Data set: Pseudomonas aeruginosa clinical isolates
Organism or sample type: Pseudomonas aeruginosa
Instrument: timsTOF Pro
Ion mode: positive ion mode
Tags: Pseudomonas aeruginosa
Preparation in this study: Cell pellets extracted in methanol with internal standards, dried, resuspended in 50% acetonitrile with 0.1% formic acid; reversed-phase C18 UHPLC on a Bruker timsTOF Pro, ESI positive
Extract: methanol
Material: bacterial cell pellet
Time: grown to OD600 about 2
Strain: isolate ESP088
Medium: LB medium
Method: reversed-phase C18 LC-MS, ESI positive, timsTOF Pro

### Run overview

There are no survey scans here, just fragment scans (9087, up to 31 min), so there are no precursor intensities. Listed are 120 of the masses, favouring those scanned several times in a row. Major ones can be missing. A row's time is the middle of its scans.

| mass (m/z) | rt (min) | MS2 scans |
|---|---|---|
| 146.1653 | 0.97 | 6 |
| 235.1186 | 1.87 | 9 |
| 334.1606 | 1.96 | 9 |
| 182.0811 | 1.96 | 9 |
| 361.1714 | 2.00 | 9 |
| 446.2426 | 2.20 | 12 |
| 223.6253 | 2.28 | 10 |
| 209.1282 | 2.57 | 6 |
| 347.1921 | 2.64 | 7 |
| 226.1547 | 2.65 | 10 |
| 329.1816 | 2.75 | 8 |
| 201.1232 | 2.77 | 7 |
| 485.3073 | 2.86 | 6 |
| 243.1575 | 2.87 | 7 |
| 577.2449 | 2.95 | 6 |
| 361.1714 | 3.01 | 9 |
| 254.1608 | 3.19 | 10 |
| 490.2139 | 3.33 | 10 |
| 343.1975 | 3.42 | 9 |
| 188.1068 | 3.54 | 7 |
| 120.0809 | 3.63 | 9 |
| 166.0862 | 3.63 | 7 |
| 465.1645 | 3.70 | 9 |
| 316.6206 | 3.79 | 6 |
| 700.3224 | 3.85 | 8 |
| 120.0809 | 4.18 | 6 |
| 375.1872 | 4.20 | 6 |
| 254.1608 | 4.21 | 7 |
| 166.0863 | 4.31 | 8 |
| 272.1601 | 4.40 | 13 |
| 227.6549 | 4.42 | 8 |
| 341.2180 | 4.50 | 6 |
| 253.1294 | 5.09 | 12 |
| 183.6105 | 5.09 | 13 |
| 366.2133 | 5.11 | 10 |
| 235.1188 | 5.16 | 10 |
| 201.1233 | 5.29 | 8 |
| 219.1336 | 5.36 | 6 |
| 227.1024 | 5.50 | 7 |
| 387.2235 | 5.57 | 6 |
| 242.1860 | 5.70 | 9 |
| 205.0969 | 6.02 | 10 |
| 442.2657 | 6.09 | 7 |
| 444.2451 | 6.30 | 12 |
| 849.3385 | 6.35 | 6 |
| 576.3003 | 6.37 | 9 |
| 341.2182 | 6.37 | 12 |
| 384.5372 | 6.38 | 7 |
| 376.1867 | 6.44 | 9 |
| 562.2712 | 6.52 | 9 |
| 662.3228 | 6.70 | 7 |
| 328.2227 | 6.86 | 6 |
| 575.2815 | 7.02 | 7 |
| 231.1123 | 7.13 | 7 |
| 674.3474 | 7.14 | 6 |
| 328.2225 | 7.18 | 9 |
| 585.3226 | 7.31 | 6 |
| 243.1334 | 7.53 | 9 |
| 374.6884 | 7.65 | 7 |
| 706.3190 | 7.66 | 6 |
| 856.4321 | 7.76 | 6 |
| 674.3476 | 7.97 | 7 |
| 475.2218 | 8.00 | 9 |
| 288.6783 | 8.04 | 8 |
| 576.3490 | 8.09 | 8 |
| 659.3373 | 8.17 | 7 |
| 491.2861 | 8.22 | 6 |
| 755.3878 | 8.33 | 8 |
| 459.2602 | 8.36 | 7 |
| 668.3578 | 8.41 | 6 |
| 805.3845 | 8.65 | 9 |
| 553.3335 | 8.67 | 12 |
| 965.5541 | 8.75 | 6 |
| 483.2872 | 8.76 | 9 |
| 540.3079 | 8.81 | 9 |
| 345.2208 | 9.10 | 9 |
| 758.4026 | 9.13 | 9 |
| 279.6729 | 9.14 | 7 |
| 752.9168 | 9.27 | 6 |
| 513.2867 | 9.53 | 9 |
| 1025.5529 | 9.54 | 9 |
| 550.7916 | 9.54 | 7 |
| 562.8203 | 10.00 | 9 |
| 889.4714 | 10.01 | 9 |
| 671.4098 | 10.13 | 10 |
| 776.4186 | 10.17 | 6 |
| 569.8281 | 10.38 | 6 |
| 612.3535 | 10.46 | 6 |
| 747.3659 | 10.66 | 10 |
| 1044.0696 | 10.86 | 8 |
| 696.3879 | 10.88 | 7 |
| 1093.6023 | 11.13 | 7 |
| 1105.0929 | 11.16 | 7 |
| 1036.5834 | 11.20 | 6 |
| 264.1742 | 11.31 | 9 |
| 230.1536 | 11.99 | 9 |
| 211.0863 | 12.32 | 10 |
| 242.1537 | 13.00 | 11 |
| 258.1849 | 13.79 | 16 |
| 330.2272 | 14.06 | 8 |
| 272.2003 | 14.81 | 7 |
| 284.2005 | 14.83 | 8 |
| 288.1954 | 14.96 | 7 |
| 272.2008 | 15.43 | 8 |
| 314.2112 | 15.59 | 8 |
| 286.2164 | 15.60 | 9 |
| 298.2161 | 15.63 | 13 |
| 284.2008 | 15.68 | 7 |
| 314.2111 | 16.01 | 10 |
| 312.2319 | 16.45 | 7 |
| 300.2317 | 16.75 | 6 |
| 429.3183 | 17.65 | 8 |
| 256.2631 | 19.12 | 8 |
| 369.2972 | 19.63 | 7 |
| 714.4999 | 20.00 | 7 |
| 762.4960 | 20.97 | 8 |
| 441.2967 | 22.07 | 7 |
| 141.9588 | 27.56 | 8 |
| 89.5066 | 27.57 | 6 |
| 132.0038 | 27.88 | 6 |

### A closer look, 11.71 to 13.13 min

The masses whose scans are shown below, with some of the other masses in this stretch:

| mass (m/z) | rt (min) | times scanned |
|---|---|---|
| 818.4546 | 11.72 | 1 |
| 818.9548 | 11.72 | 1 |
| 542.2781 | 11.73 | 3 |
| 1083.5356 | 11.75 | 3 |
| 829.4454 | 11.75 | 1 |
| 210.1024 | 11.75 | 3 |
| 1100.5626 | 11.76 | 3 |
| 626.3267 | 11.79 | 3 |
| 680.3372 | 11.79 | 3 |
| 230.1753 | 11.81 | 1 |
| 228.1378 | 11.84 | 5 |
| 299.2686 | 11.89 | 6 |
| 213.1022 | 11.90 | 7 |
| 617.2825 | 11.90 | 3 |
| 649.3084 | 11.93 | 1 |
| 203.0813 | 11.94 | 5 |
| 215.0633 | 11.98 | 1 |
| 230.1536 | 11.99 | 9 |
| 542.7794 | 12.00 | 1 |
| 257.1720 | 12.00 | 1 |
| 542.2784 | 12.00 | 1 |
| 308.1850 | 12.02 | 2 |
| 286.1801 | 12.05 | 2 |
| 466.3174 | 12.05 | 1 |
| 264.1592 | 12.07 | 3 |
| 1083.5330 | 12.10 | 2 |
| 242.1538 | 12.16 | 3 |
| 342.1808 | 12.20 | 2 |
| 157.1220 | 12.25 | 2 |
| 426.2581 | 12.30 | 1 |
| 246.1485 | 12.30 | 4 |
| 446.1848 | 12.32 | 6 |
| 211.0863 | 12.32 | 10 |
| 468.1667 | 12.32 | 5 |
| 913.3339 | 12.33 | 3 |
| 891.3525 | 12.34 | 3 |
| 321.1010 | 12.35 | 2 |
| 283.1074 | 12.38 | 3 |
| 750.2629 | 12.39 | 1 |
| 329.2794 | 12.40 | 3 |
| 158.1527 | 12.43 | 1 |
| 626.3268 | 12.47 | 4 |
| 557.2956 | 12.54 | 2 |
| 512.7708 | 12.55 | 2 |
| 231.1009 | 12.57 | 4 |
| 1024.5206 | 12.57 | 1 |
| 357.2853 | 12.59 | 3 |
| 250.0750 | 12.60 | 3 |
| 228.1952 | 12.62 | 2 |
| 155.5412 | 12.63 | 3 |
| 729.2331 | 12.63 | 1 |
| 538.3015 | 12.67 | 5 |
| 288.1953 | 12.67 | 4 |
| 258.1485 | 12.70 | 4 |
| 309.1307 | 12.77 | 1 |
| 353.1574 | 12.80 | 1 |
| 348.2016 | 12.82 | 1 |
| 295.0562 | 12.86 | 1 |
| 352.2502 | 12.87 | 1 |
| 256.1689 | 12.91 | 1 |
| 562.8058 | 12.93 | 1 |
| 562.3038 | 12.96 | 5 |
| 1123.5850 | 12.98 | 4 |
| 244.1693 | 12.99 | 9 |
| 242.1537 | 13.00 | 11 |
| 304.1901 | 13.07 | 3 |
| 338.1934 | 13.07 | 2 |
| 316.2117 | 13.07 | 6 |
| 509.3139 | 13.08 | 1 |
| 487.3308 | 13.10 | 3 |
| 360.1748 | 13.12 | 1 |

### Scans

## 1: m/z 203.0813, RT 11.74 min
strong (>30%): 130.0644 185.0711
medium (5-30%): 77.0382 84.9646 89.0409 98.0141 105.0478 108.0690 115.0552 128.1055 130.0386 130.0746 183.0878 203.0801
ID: C11H11N2O2+; most likely C11H10N2O2 as [M+H]+. No structure assigned.
Assigned peaks: 77.0382 C6H5+; 108.0690 C6H8N2+•; 115.0552 C9H7+ (loss of C2H4N2O2); 130.0644 C9H8N+ (loss of C2H3NO2); 185.0711 C11H9N2O+ (loss of H2O); 203.0801 C11H11N2O2+ (precursor)
Chance of each structure for C11H10N2O2 [M+H]+: 0.43 Vasicinone, O=c1c2ccccc2nc2n1CCC2O; 0.57 not listed

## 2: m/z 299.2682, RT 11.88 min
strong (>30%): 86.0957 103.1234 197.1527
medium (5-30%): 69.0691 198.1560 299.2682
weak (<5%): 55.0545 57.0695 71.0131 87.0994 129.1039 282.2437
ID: C17H35N2O2+; most likely C17H34N2O2 as [M+H]+. No structure assigned.
Assigned peaks: 57.0695 C4H9+; 69.0691 C5H9+; 86.0957 C5H12N+; 103.1234 C5H15N2+; 282.2437 C17H32NO2+ (loss of NH3); 299.2682 C17H35N2O2+ (precursor)
Chance of each structure for C17H34N2O2 [M+H]+: 0.18 CCCCCCCCCC(=O)CC(=O)NCCCCCN (in silico); 0.82 not listed

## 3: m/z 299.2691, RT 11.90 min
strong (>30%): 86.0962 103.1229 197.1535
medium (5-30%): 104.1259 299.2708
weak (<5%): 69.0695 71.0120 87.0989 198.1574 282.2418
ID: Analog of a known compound (CCCCCCCC(=O)NCCCCCN); mass difference +70.0419, +C4H6O. That gives C17H34N2O2 ([M+H]+). The formula is firmer than the structure.
Assigned peaks: 69.0695 C5H9+; 86.0962 C5H12N+; 103.1229 C5H15N2+; 197.1535 C12H21O2+; 282.2418 C17H32NO2+ (loss of NH3); 299.2708 C17H35N2O2+ (precursor)

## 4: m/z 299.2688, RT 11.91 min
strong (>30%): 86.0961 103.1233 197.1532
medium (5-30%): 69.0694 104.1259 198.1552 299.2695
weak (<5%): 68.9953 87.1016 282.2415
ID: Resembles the [M+H]+ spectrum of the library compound (CCCCCCCCCC(=O)NCCCCCN, m/z 257.2587); the precursor differs by +C2H2O. Formula C17H34N2O2, [M+H]+. The link is tentative.
Assigned peaks: 69.0694 C5H9+; 86.0961 C5H12N+; 103.1233 C5H15N2+; 197.1532 C12H21O2+; 282.2415 C17H32NO2+ (loss of NH3); 299.2695 C17H35N2O2+ (precursor)

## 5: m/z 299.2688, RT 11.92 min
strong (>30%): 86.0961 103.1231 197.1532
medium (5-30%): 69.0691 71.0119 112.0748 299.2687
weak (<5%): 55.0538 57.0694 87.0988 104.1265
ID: C17H35N2O2+; most likely C17H34N2O2 as [M+H]+. No structure assigned.
Assigned peaks: 57.0694 C4H9+; 69.0691 C5H9+; 71.0119 C3H3O2+; 86.0961 C5H12N+; 103.1231 C5H15N2+; 112.0748 C6H10NO+; 197.1532 C12H21O2+; 299.2687 C17H35N2O2+ (precursor)
Chance of each structure for C17H34N2O2 [M+H]+: 0.18 CCCCCCCCCC(=O)CC(=O)NCCCCCN (in silico); 0.82 not listed

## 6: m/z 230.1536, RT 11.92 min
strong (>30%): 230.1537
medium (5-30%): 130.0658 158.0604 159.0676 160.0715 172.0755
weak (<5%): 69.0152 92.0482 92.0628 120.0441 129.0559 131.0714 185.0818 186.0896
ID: C15H20NO+; most likely C15H19NO as [M+H]+. No structure assigned. Class: Quinolines and derivatives.
Assigned peaks: 120.0441 C7H6NO+; 130.0658 C9H8N+; 158.0604 C10H8NO+ (loss of C5H12); 159.0676 C10H9NO+•; 172.0755 C11H10NO+ (loss of C4H10); 230.1537 C15H20NO+ (precursor)
Chance of each structure for C15H19NO [M+H]+: 0.19 2-hexyl-1H-quinolin-4-one, CCCCCCc1cc(=O)c2ccccc2[nH]1 (in silico); 0.05 2-(2,3-dimethylbutyl)quinoline-4-one, CC(C)C(C)Cc1cc(=O)c2ccccc2[nH]1; 0.04 2-(4-methylpentan-2-yl)-1H-quinolin-4-one, CC(C)CC(C)c1cc(=O)c2ccccc2[nH]1; 0.72 not listed

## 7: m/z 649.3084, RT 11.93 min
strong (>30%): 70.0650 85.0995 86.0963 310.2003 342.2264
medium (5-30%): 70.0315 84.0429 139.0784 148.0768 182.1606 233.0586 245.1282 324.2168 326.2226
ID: Fragments with one fitting formula: 86.0963 C5H12N+, 70.0650 C4H8N+. Commonly read as 86.0963 (leucine or isoleucine immonium), 70.0650 (proline immonium), though other structures fit.

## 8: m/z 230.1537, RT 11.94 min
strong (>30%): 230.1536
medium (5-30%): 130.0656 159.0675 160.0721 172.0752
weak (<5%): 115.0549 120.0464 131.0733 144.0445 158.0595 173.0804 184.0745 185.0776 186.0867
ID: C15H20NO+; most likely C15H19NO as [M+H]+. No structure assigned. Class: Quinolines and derivatives.
Assigned peaks: 115.0549 C9H7+; 130.0656 C9H8N+; 131.0733 C9H9N+•; 144.0445 C9H6NO+ (loss of C6H14); 158.0595 C10H8NO+ (loss of C5H12); 159.0675 C10H9NO+•; 172.0752 C11H10NO+ (loss of C4H10); 230.1536 C15H20NO+ (precursor)
Chance of each structure for C15H19NO [M+H]+: 0.19 2-hexyl-1H-quinolin-4-one, CCCCCCc1cc(=O)c2ccccc2[nH]1 (in silico); 0.05 2-(2,3-dimethylbutyl)quinoline-4-one, CC(C)C(C)Cc1cc(=O)c2ccccc2[nH]1; 0.04 2-(4-methylpentan-2-yl)-1H-quinolin-4-one, CC(C)CC(C)c1cc(=O)c2ccccc2[nH]1; 0.72 not listed

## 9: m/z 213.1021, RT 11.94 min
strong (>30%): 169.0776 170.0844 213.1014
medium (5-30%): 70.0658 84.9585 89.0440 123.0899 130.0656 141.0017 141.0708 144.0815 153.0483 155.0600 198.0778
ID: C13H13N2O+; most likely C13H12N2O as [M+H]+. No structure assigned.
Assigned peaks: 70.0658 C4H8N+; 130.0656 C9H8N+ (loss of C4H5NO); 141.0708 C11H9+ (loss of C2H4N2O); 144.0815 C10H10N+ (loss of C3H3NO); 155.0600 C10H7N2+ (loss of C3H6O); 170.0844 C11H10N2+•; 213.1014 C13H13N2O+ (precursor)
Chance of each structure for C13H12N2O [M+H]+: 0.43 Harmine, COc1ccc2c(c1)[nH]c1c(C)nccc12; 0.09 6-Methoxyharman, COc1ccc2[nH]c3c(C)nccc3c2c1; 0.03 7-methoxy-1-methyl-2H-pyrido[3,4-b]indole, COc1ccc2c3cc[nH]c(C)c-3nc2c1; 0.45 not listed

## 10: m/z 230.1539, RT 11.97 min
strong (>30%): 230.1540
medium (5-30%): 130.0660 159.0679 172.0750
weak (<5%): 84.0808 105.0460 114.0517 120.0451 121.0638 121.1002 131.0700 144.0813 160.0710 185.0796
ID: C15H20NO+; most likely C15H19NO as [M+H]+. No structure assigned. Class: Quinolines and derivatives.
Assigned peaks: 84.0808 C5H10N+; 120.0451 C7H6NO+; 130.0660 C9H8N+; 144.0813 C10H10N+ (loss of C5H10O); 159.0679 C10H9NO+•; 172.0750 C11H10NO+ (loss of C4H10); 230.1540 C15H20NO+ (precursor)
Chance of each structure for C15H19NO [M+H]+: 0.11 2-hexyl-1H-quinolin-4-one, CCCCCCc1cc(=O)c2ccccc2[nH]1 (in silico); 0.07 2-(2,3-dimethylbutyl)quinoline-4-one, CC(C)C(C)Cc1cc(=O)c2ccccc2[nH]1; 0.82 not listed

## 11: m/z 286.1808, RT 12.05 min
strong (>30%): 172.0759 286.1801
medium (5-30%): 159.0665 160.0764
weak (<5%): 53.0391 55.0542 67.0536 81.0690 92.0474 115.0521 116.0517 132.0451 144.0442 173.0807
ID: C18H24NO2+; most likely C18H23NO2 as [M+H]+. No structure assigned. Class: Quinolines and derivatives.
Assigned peaks: 53.0391 C4H5+; 55.0542 C4H7+; 67.0536 C5H7+; 81.0690 C6H9+; 132.0451 C8H6NO+; 144.0442 C9H6NO+; 160.0764 C10H10NO+; 172.0759 C11H10NO+; 286.1801 C18H24NO2+ (precursor)
Chance of each structure for C18H23NO2 [M+H]+: 0.08 CCCCCC(=O)CCCc1cc(=O)c2ccccc2[nH]1 (in silico); 0.05 3-methyl-2-octanoyl-1H-quinolin-4-one, CCCCCCCC(=O)c1[nH]c2ccccc2c(=O)c1C; 0.03 CCCCCCC(=O)CCc1cc(=O)c2ccccc2[nH]1 (in silico); 0.84 not listed

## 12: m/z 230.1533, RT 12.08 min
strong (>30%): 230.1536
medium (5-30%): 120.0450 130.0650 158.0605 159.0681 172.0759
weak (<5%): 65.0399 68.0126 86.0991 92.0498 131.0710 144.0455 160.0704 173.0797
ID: C15H20NO+; most likely C15H19NO as [M+H]+. No structure assigned.
Assigned peaks: 68.0126 C3H2NO+; 92.0498 C6H6N+; 120.0450 C7H6NO+; 130.0650 C9H8N+; 158.0605 C10H8NO+ (loss of C5H12); 159.0681 C10H9NO+•; 172.0759 C11H10NO+ (loss of C4H10); 230.1536 C15H20NO+ (precursor)
Chance of each structure for C15H19NO [M+H]+: 0.19 2-hexyl-1H-quinolin-4-one, CCCCCCc1cc(=O)c2ccccc2[nH]1 (in silico); 0.05 2-(2,3-dimethylbutyl)quinoline-4-one, CC(C)C(C)Cc1cc(=O)c2ccccc2[nH]1; 0.04 2-(4-methylpentan-2-yl)-1H-quinolin-4-one, CC(C)CC(C)c1cc(=O)c2ccccc2[nH]1; 0.72 not listed

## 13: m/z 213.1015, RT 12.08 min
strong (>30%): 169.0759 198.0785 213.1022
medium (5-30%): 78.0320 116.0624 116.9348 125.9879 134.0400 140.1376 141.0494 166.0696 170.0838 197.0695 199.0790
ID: C13H13N2O+; most likely C13H12N2O as [M+H]+. No structure assigned.
Assigned peaks: 116.0624 C9H8+•; 169.0759 C11H9N2+ (loss of C2H4O); 170.0838 C11H10N2+•; 198.0785 C12H10N2O+•; 213.1022 C13H13N2O+ (precursor)

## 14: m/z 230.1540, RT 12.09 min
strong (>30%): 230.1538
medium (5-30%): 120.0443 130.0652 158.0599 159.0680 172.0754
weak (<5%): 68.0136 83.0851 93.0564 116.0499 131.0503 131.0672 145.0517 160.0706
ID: C15H20NO+; most likely C15H19NO as [M+H]+. No structure assigned. Class: Quinolines and derivatives.
Assigned peaks: 68.0136 C3H2NO+; 83.0851 C6H11+; 116.0499 C8H6N+; 120.0443 C7H6NO+; 130.0652 C9H8N+; 158.0599 C10H8NO+ (loss of C5H12); 159.0680 C10H9NO+•; 172.0754 C11H10NO+ (loss of C4H10); 230.1538 C15H20NO+ (precursor)
Chance of each structure for C15H19NO [M+H]+: 0.19 2-hexyl-1H-quinolin-4-one, CCCCCCc1cc(=O)c2ccccc2[nH]1 (in silico); 0.05 2-(2,3-dimethylbutyl)quinoline-4-one, CC(C)C(C)Cc1cc(=O)c2ccccc2[nH]1; 0.04 2-(4-methylpentan-2-yl)-1H-quinolin-4-one, CC(C)CC(C)c1cc(=O)c2ccccc2[nH]1; 0.72 not listed

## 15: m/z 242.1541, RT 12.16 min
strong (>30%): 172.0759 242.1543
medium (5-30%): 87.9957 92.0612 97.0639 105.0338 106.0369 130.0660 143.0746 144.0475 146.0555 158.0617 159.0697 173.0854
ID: The ion is C16H20NO+.
Assigned peaks: 92.0612 C7H8+•; 97.0639 C6H9O+; 105.0338 C7H5O+; 130.0660 C9H8N+; 172.0759 C11H10NO+ (loss of C5H10); 242.1543 C16H20NO+ (precursor)

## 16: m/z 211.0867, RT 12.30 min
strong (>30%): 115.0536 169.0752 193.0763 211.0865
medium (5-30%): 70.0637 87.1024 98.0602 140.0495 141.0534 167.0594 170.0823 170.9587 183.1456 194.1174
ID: C13H11N2O+; most likely C13H10N2O as [M+H]+. No structure assigned.
Assigned peaks: 115.0536 C9H7+ (loss of C4H4N2O); 140.0495 C10H6N+ (loss of C3H5NO); 169.0752 C11H9N2+ (loss of C2H2O); 193.0763 C13H9N2+ (loss of H2O); 211.0865 C13H11N2O+ (precursor)
Chance of each structure for C13H10N2O [M+H]+: 0.18 1-acetyl beta carboline, CC(=O)c1nccc2c1[nH]c1ccccc12; 0.82 not listed

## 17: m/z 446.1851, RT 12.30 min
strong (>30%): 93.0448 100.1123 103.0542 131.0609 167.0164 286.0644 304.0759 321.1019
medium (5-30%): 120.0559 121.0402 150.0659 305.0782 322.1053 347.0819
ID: C21H28N5O4S+; most likely C21H27N5O4S as [M+H]+. No structure assigned. Class: Benzene and substituted derivatives.
Assigned peaks: 93.0448 C5H5N2+; 100.1123 C6H14N+; 103.0542 C8H7+; 120.0559 C6H6N3+; 121.0402 C6H5N2O+; 131.0609 C8H7N2+; 150.0659 C7H8N3O+; 167.0164 C8H7O2S+; 286.0644 C14H12N3O2S+; 304.0759 C14H14N3O3S+; 321.1019 C14H17N4O3S+; 347.0819 C15H15N4O4S+ (loss of C6H13N)

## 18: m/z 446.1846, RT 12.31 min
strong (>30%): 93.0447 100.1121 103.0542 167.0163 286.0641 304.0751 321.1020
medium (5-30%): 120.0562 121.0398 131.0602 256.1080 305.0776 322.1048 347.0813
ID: C21H28N5O4S+; most likely C21H27N5O4S as [M+H]+. No structure assigned. Class: Benzene and substituted derivatives.
Assigned peaks: 93.0447 C5H5N2+; 100.1121 C6H14N+; 103.0542 C8H7+; 120.0562 C6H6N3+; 121.0398 C6H5N2O+; 131.0602 C8H7N2+; 167.0163 C8H7O2S+; 286.0641 C14H12N3O2S+; 304.0751 C14H14N3O3S+; 321.1020 C14H17N4O3S+; 347.0813 C15H15N4O4S+ (loss of C6H13N)

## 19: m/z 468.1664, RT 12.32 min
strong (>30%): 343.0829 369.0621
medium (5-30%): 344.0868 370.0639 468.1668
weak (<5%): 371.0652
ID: Elutes with scan 17, and the two masses fit one molecule, C21H27N5O4S, as [M+H]+ there and [M+Na]+ here. That would make the ion C21H27N5NaO4S+.
Assigned peaks: 343.0829 C14H16N4NaO3S+; 369.0621 C15H14N4NaO4S+ (loss of C6H13N); 468.1668 C21H27N5NaO4S+ (precursor)

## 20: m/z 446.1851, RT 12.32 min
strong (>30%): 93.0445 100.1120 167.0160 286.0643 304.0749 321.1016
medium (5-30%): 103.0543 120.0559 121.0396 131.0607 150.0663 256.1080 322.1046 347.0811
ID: C21H28N5O4S+; most likely C21H27N5O4S as [M+H]+. No structure assigned. Class: Benzene and substituted derivatives.
Assigned peaks: 93.0445 C5H5N2+; 100.1120 C6H14N+; 103.0543 C8H7+; 120.0559 C6H6N3+; 121.0396 C6H5N2O+; 131.0607 C8H7N2+; 150.0663 C7H8N3O+; 167.0160 C8H7O2S+; 286.0643 C14H12N3O2S+; 304.0749 C14H14N3O3S+; 321.1016 C14H17N4O3S+; 347.0811 C15H15N4O4S+ (loss of C6H13N)

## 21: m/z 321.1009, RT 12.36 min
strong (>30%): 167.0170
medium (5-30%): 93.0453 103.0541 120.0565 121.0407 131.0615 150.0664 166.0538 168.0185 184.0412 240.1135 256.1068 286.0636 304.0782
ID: C14H17N4O3S+; most likely C14H16N4O3S as [M+H]+. No structure assigned.
Assigned peaks: 93.0453 C5H5N2+; 103.0541 C8H7+; 120.0565 C6H6N3+; 121.0407 C6H5N2O+; 150.0664 C7H8N3O+; 166.0538 C5H12NO3S+; 167.0170 C8H7O2S+; 184.0412 C6H8N4OS+•; 240.1135 C14H14N3O+ (loss of H3NO2S); 286.0636 C14H12N3O2S+ (loss of H2O + NH3)
Chance of each structure for C14H16N4O3S [M+H]+: 0.29 Cc1cnc(C(=O)NCCc2ccc(S(N)(=O)=O)cc2)cn1; 0.71 not listed

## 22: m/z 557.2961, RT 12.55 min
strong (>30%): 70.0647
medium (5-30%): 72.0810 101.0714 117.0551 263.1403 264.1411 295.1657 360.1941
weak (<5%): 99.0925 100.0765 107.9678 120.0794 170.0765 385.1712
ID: C29H41N4O7+; most likely C29H40N4O7 as [M+H]+. No structure assigned. Class: Polypeptides.
Assigned peaks: 70.0647 C4H8N+; 72.0810 C4H10N+; 100.0765 C5H10NO+; 101.0714 C4H9N2O+; 117.0551 C5H9O3+; 263.1403 C14H19N2O3+; 295.1657 C15H23N2O4+

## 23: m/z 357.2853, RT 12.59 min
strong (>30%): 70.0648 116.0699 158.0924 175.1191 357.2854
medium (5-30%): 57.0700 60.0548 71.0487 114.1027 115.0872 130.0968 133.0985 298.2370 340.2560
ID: Level 3: C18H36N4O3 | [M+H]+ | Arg-C12:0 or isomer | CCCCCCCCCCCC(=O)NC(CCCNC(=N)N)C(=O)O The spectrum does not place double bonds or branches.
Assigned peaks: 57.0700 C4H9+; 70.0648 C4H8N+; 71.0487 C4H7O+; 114.1027 C5H12N3+; 115.0872 C5H11N2O+; 116.0699 C5H10NO2+; 130.0968 C5H12N3O+; 158.0924 C6H12N3O2+; 175.1191 C6H15N4O2+; 298.2370 C17H32NO3+ (loss of CH5N3); 357.2854 C18H37N4O3+ (precursor)

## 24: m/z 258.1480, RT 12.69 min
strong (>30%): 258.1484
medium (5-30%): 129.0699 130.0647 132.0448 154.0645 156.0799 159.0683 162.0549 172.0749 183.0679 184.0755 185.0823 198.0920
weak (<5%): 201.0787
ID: Formula only (level 4): C16H19NO2, [M+H]+.
Assigned peaks: 129.0699 C10H9+; 130.0647 C9H8N+; 132.0448 C8H6NO+; 154.0645 C11H8N+; 156.0799 C11H10N+; 159.0683 C10H9NO+•; 162.0549 C9H8NO2+ (loss of C7H12); 172.0749 C11H10NO+ (loss of C5H10O); 183.0679 C12H9NO+•; 184.0755 C12H10NO+ (loss of C4H10O); 198.0920 C13H12NO+ (loss of C3H8O); 201.0787 C12H11NO2+•; 258.1484 C16H20NO2+ (precursor)

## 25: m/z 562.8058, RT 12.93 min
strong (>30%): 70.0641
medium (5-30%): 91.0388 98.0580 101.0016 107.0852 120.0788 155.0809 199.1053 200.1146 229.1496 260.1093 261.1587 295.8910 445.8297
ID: Fragments with one fitting formula: 107.0852 C8H11+, 91.0388 C3H7O3+.

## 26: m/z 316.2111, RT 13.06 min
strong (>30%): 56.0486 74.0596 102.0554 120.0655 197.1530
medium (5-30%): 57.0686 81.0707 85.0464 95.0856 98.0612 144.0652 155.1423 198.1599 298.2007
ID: [M+H]+ of C16H29NO5; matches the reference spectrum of CCCCCCCCCC(=O)CC(=O)NC(CCO)C(=O)O.
Assigned peaks: 56.0486 C3H6N+; 74.0596 C3H8NO+; 81.0707 C6H9+; 95.0856 C7H11+; 102.0554 C4H8NO2+; 120.0655 C4H10NO3+ from *NC(CCO)C(=O)O; 144.0652 C6H10NO3+; 155.1423 C10H19O+ from *C(=O)CCCCCCCCC; 197.1530 C12H21O2+ from *C(=O)CC(=O)CCCCCCCCC; 298.2007 C16H28NO4+ (loss of H2O)

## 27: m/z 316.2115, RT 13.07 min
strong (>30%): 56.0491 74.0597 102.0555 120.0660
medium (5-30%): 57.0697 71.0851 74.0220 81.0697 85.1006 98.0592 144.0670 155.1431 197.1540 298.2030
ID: C16H29NO5, [M+H]+, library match (level 2). SMILES CCCCCCCCCC(=O)CC(=O)NC(CCO)C(=O)O.
Assigned peaks: 56.0491 C3H6N+; 57.0697 C4H9+ from *CCCC; 71.0851 C5H11+ from *CCCCC; 74.0597 C3H8NO+; 81.0697 C6H9+; 85.1006 C6H13+ from *CCCCCC; 98.0592 C5H8NO+; 102.0555 C4H8NO2+; 120.0660 C4H10NO3+ from *NC(CCO)C(=O)O; 155.1431 C10H19O+ from *C(=O)CCCCCCCCC; 197.1540 C12H21O2+ from *C(=O)CC(=O)CCCCCCCCC

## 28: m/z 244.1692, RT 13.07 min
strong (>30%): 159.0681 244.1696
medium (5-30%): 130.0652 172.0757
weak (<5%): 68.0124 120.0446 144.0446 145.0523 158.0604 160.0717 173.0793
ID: Best structure, with high confidence: HHQ, CCCCCCCc1cc(=O)c2ccccc2[nH]1 (C16H21NO, [M+H]+).
Assigned peaks: 120.0446 C7H6NO+; 130.0652 C9H8N+; 144.0446 C9H6NO+ from *c1cc(=O)c2ccccc2[nH]1; 158.0604 C10H8NO+ from *Cc1cc(=O)c2ccccc2[nH]1; 159.0681 C10H9NO+•; 172.0757 C11H10NO+ from *CCc1cc(=O)c2ccccc2[nH]1; 244.1696 C16H22NO+ (precursor)
Chance of each structure for C16H21NO [M+H]+: 0.96 HHQ, CCCCCCCc1cc(=O)c2ccccc2[nH]1; 0.04 not listed

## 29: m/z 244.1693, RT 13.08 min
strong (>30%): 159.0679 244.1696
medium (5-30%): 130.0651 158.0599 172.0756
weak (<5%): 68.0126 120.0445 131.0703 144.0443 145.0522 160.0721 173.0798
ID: Level 2: HHQ | C16H21NO | [M+H]+ | CCCCCCCc1cc(=O)c2ccccc2[nH]1 No standard was run, so an isomer is possible. Belongs to Quinolines and derivatives.
Assigned peaks: 68.0126 C3H2NO+; 120.0445 C7H6NO+; 130.0651 C9H8N+; 144.0443 C9H6NO+ from *c1cc(=O)c2ccccc2[nH]1; 158.0599 C10H8NO+ from *Cc1cc(=O)c2ccccc2[nH]1; 159.0679 C10H9NO+•; 172.0756 C11H10NO+ from *CCc1cc(=O)c2ccccc2[nH]1; 244.1696 C16H22NO+ (precursor)

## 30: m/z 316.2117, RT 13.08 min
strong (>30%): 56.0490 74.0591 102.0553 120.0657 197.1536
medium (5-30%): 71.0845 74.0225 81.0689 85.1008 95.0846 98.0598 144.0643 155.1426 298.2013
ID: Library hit: CCCCCCCCCC(=O)CC(=O)NC(CCO)C(=O)O; C16H29NO5; [M+H]+.
Assigned peaks: 56.0490 C3H6N+; 74.0591 C3H8NO+; 85.1008 C6H13+ from *CCCCCC; 98.0598 C5H8NO+; 102.0553 C4H8NO2+; 120.0657 C4H10NO3+ from *NC(CCO)C(=O)O; 155.1426 C10H19O+ from *C(=O)CCCCCCCCC; 197.1536 C12H21O2+ from *C(=O)CC(=O)CCCCCCCCC; 298.2013 C16H28NO4+ (loss of H2O)

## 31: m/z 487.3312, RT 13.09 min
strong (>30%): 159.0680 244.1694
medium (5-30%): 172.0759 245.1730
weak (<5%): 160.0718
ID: The ion is C32H43N2O2+. Class: Quinolines and derivatives.
Assigned peaks: 159.0680 C10H9NO+•; 172.0759 C11H10NO+; 244.1694 C16H22NO+

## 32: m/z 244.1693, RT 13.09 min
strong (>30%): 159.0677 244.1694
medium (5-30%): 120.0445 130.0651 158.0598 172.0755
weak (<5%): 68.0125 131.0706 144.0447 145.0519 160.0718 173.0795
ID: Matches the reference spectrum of HHQ. Formula C16H21NO, ion [M+H]+, structure CCCCCCCc1cc(=O)c2ccccc2[nH]1.
Assigned peaks: 68.0125 C3H2NO+; 120.0445 C7H6NO+; 130.0651 C9H8N+; 144.0447 C9H6NO+ from *c1cc(=O)c2ccccc2[nH]1; 158.0598 C10H8NO+ from *Cc1cc(=O)c2ccccc2[nH]1; 159.0677 C10H9NO+•; 172.0755 C11H10NO+ from *CCc1cc(=O)c2ccccc2[nH]1; 244.1694 C16H22NO+ (precursor)

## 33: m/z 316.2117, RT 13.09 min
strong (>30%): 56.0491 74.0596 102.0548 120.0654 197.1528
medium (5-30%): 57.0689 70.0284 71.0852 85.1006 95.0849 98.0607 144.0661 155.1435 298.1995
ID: Level 2: C16H29NO5 | [M+H]+ | CCCCCCCCCC(=O)CC(=O)NC(CCO)C(=O)O.
Assigned peaks: 56.0491 C3H6N+; 57.0689 C4H9+ from *CCCC; 70.0284 C3H4NO+; 71.0852 C5H11+ from *CCCCC; 74.0596 C3H8NO+; 85.1006 C6H13+ from *CCCCCC; 95.0849 C7H11+; 98.0607 C5H8NO+; 102.0548 C4H8NO2+; 120.0654 C4H10NO3+ from *NC(CCO)C(=O)O; 144.0661 C6H10NO3+; 155.1435 C10H19O+ from *C(=O)CCCCCCCCC; 197.1528 C12H21O2+ from *C(=O)CC(=O)CCCCCCCCC

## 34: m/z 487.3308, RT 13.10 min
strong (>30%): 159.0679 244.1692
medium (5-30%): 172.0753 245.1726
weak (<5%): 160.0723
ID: The ion is C32H43N2O2+. Class: Quinolines and derivatives.
Assigned peaks: 159.0679 C10H9NO+•; 172.0753 C11H10NO+; 244.1692 C16H22NO+

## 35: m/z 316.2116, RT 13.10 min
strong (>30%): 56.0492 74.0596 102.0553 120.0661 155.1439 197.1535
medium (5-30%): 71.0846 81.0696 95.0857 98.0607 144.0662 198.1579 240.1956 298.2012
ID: [M+H]+ of C16H29NO5; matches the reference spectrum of CCCCCCCCCC(=O)CC(=O)NC(CCO)C(=O)O.
Assigned peaks: 56.0492 C3H6N+; 74.0596 C3H8NO+; 81.0696 C6H9+; 95.0857 C7H11+; 98.0607 C5H8NO+; 102.0553 C4H8NO2+; 120.0661 C4H10NO3+ from *NC(CCO)C(=O)O; 144.0662 C6H10NO3+; 155.1439 C10H19O+ from *C(=O)CCCCCCCCC; 197.1535 C12H21O2+ from *C(=O)CC(=O)CCCCCCCCC; 240.1956 C14H26NO2+ (loss of C2H4O3); 298.2012 C16H28NO4+ (loss of H2O)

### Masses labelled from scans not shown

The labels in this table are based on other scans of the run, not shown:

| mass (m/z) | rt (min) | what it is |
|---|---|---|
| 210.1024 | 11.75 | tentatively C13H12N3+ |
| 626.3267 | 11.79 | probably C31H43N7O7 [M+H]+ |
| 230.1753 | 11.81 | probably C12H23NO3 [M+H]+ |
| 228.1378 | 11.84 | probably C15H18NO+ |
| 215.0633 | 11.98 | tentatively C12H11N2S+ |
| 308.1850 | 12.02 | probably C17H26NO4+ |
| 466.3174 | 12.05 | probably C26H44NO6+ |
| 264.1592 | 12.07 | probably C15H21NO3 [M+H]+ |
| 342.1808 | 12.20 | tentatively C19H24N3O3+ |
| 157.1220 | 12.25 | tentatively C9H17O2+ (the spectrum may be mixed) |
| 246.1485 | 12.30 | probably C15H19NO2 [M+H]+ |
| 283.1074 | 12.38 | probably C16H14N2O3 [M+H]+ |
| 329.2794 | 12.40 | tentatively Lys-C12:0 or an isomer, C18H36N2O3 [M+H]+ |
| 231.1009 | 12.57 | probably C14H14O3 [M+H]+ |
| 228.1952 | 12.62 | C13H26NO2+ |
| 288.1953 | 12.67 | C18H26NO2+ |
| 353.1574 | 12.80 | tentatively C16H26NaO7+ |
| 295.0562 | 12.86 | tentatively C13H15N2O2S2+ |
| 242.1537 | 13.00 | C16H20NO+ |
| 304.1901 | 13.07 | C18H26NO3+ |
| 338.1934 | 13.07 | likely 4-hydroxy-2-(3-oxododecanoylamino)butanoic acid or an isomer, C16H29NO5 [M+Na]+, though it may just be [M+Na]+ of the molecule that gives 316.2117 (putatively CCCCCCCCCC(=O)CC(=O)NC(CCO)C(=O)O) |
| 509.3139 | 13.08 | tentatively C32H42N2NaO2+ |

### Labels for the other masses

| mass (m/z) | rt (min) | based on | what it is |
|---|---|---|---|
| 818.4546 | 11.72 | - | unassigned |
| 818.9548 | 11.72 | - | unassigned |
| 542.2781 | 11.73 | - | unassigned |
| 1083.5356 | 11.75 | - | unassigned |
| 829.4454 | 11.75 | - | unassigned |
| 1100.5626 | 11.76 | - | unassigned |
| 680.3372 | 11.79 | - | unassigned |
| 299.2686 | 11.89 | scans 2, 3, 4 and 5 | probably C17H34N2O2 [M+H]+ |
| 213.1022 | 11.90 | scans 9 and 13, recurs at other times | probably C13H12N2O [M+H]+ (perhaps background, or a peak's tail) |
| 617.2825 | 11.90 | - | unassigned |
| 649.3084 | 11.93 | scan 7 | unassigned |
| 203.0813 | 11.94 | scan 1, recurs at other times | probably C11H10N2O2 [M+H]+ (perhaps background, or a peak's tail) |
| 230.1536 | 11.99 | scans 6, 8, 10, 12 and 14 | probably C15H19NO [M+H]+ |
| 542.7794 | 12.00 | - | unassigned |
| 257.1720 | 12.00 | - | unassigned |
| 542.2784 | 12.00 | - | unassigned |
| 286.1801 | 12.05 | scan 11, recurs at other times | probably C18H23NO2 [M+H]+ (perhaps background, or a peak's tail) |
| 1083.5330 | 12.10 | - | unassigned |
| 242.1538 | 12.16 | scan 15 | C16H20NO+ |
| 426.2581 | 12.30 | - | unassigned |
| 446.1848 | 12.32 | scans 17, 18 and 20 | probably C21H27N5O4S [M+H]+ |
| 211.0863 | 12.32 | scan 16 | probably C13H10N2O [M+H]+ |
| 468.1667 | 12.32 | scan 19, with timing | probably [M+Na]+ of the molecule that gives 446.1848 (C21H27N5O4S) |
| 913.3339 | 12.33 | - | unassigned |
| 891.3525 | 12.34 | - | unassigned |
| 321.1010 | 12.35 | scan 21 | probably C14H16N4O3S [M+H]+ |
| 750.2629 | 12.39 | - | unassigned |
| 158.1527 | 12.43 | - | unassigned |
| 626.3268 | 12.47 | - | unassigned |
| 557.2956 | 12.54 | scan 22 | probably C29H40N4O7 [M+H]+ |
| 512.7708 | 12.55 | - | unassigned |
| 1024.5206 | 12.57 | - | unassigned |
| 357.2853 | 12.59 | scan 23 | tentatively Arg-C12:0 or an isomer, C18H36N4O3 [M+H]+ |
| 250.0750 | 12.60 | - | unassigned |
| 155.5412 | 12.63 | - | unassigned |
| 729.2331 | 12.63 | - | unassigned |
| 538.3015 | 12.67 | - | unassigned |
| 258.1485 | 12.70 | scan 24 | probably C16H19NO2 [M+H]+ |
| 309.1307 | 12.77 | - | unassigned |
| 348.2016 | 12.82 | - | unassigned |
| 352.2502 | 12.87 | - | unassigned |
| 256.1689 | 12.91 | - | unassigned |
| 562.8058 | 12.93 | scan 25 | unassigned |
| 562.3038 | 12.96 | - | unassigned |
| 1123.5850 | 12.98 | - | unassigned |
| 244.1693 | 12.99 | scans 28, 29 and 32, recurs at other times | HHQ, C16H21NO [M+H]+ (perhaps background, or a peak's tail) |
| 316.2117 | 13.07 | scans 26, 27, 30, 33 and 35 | putatively CCCCCCCCCC(=O)CC(=O)NC(CCO)C(=O)O, C16H29NO5 [M+H]+ |
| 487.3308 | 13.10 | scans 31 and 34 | C32H43N2O2+ |
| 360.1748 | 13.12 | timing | probably [M+2Na-H]+ of the molecule that gives 316.2117 (putatively CCCCCCCCCC(=O)CC(=O)NC(CCO)C(=O)O) |

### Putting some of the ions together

- At 12.32 min, 2 masses probably come from one molecule, C21H27N5O4S: 446.1848 [M+H]+ and 468.1667 [M+Na]+.
- At 13.07 min, 2 masses probably come from one molecule, putatively CCCCCCCCCC(=O)CC(=O)NC(CCO)C(=O)O (C16H29NO5): 316.2117 [M+H]+ and 360.1748 [M+2Na-H]+.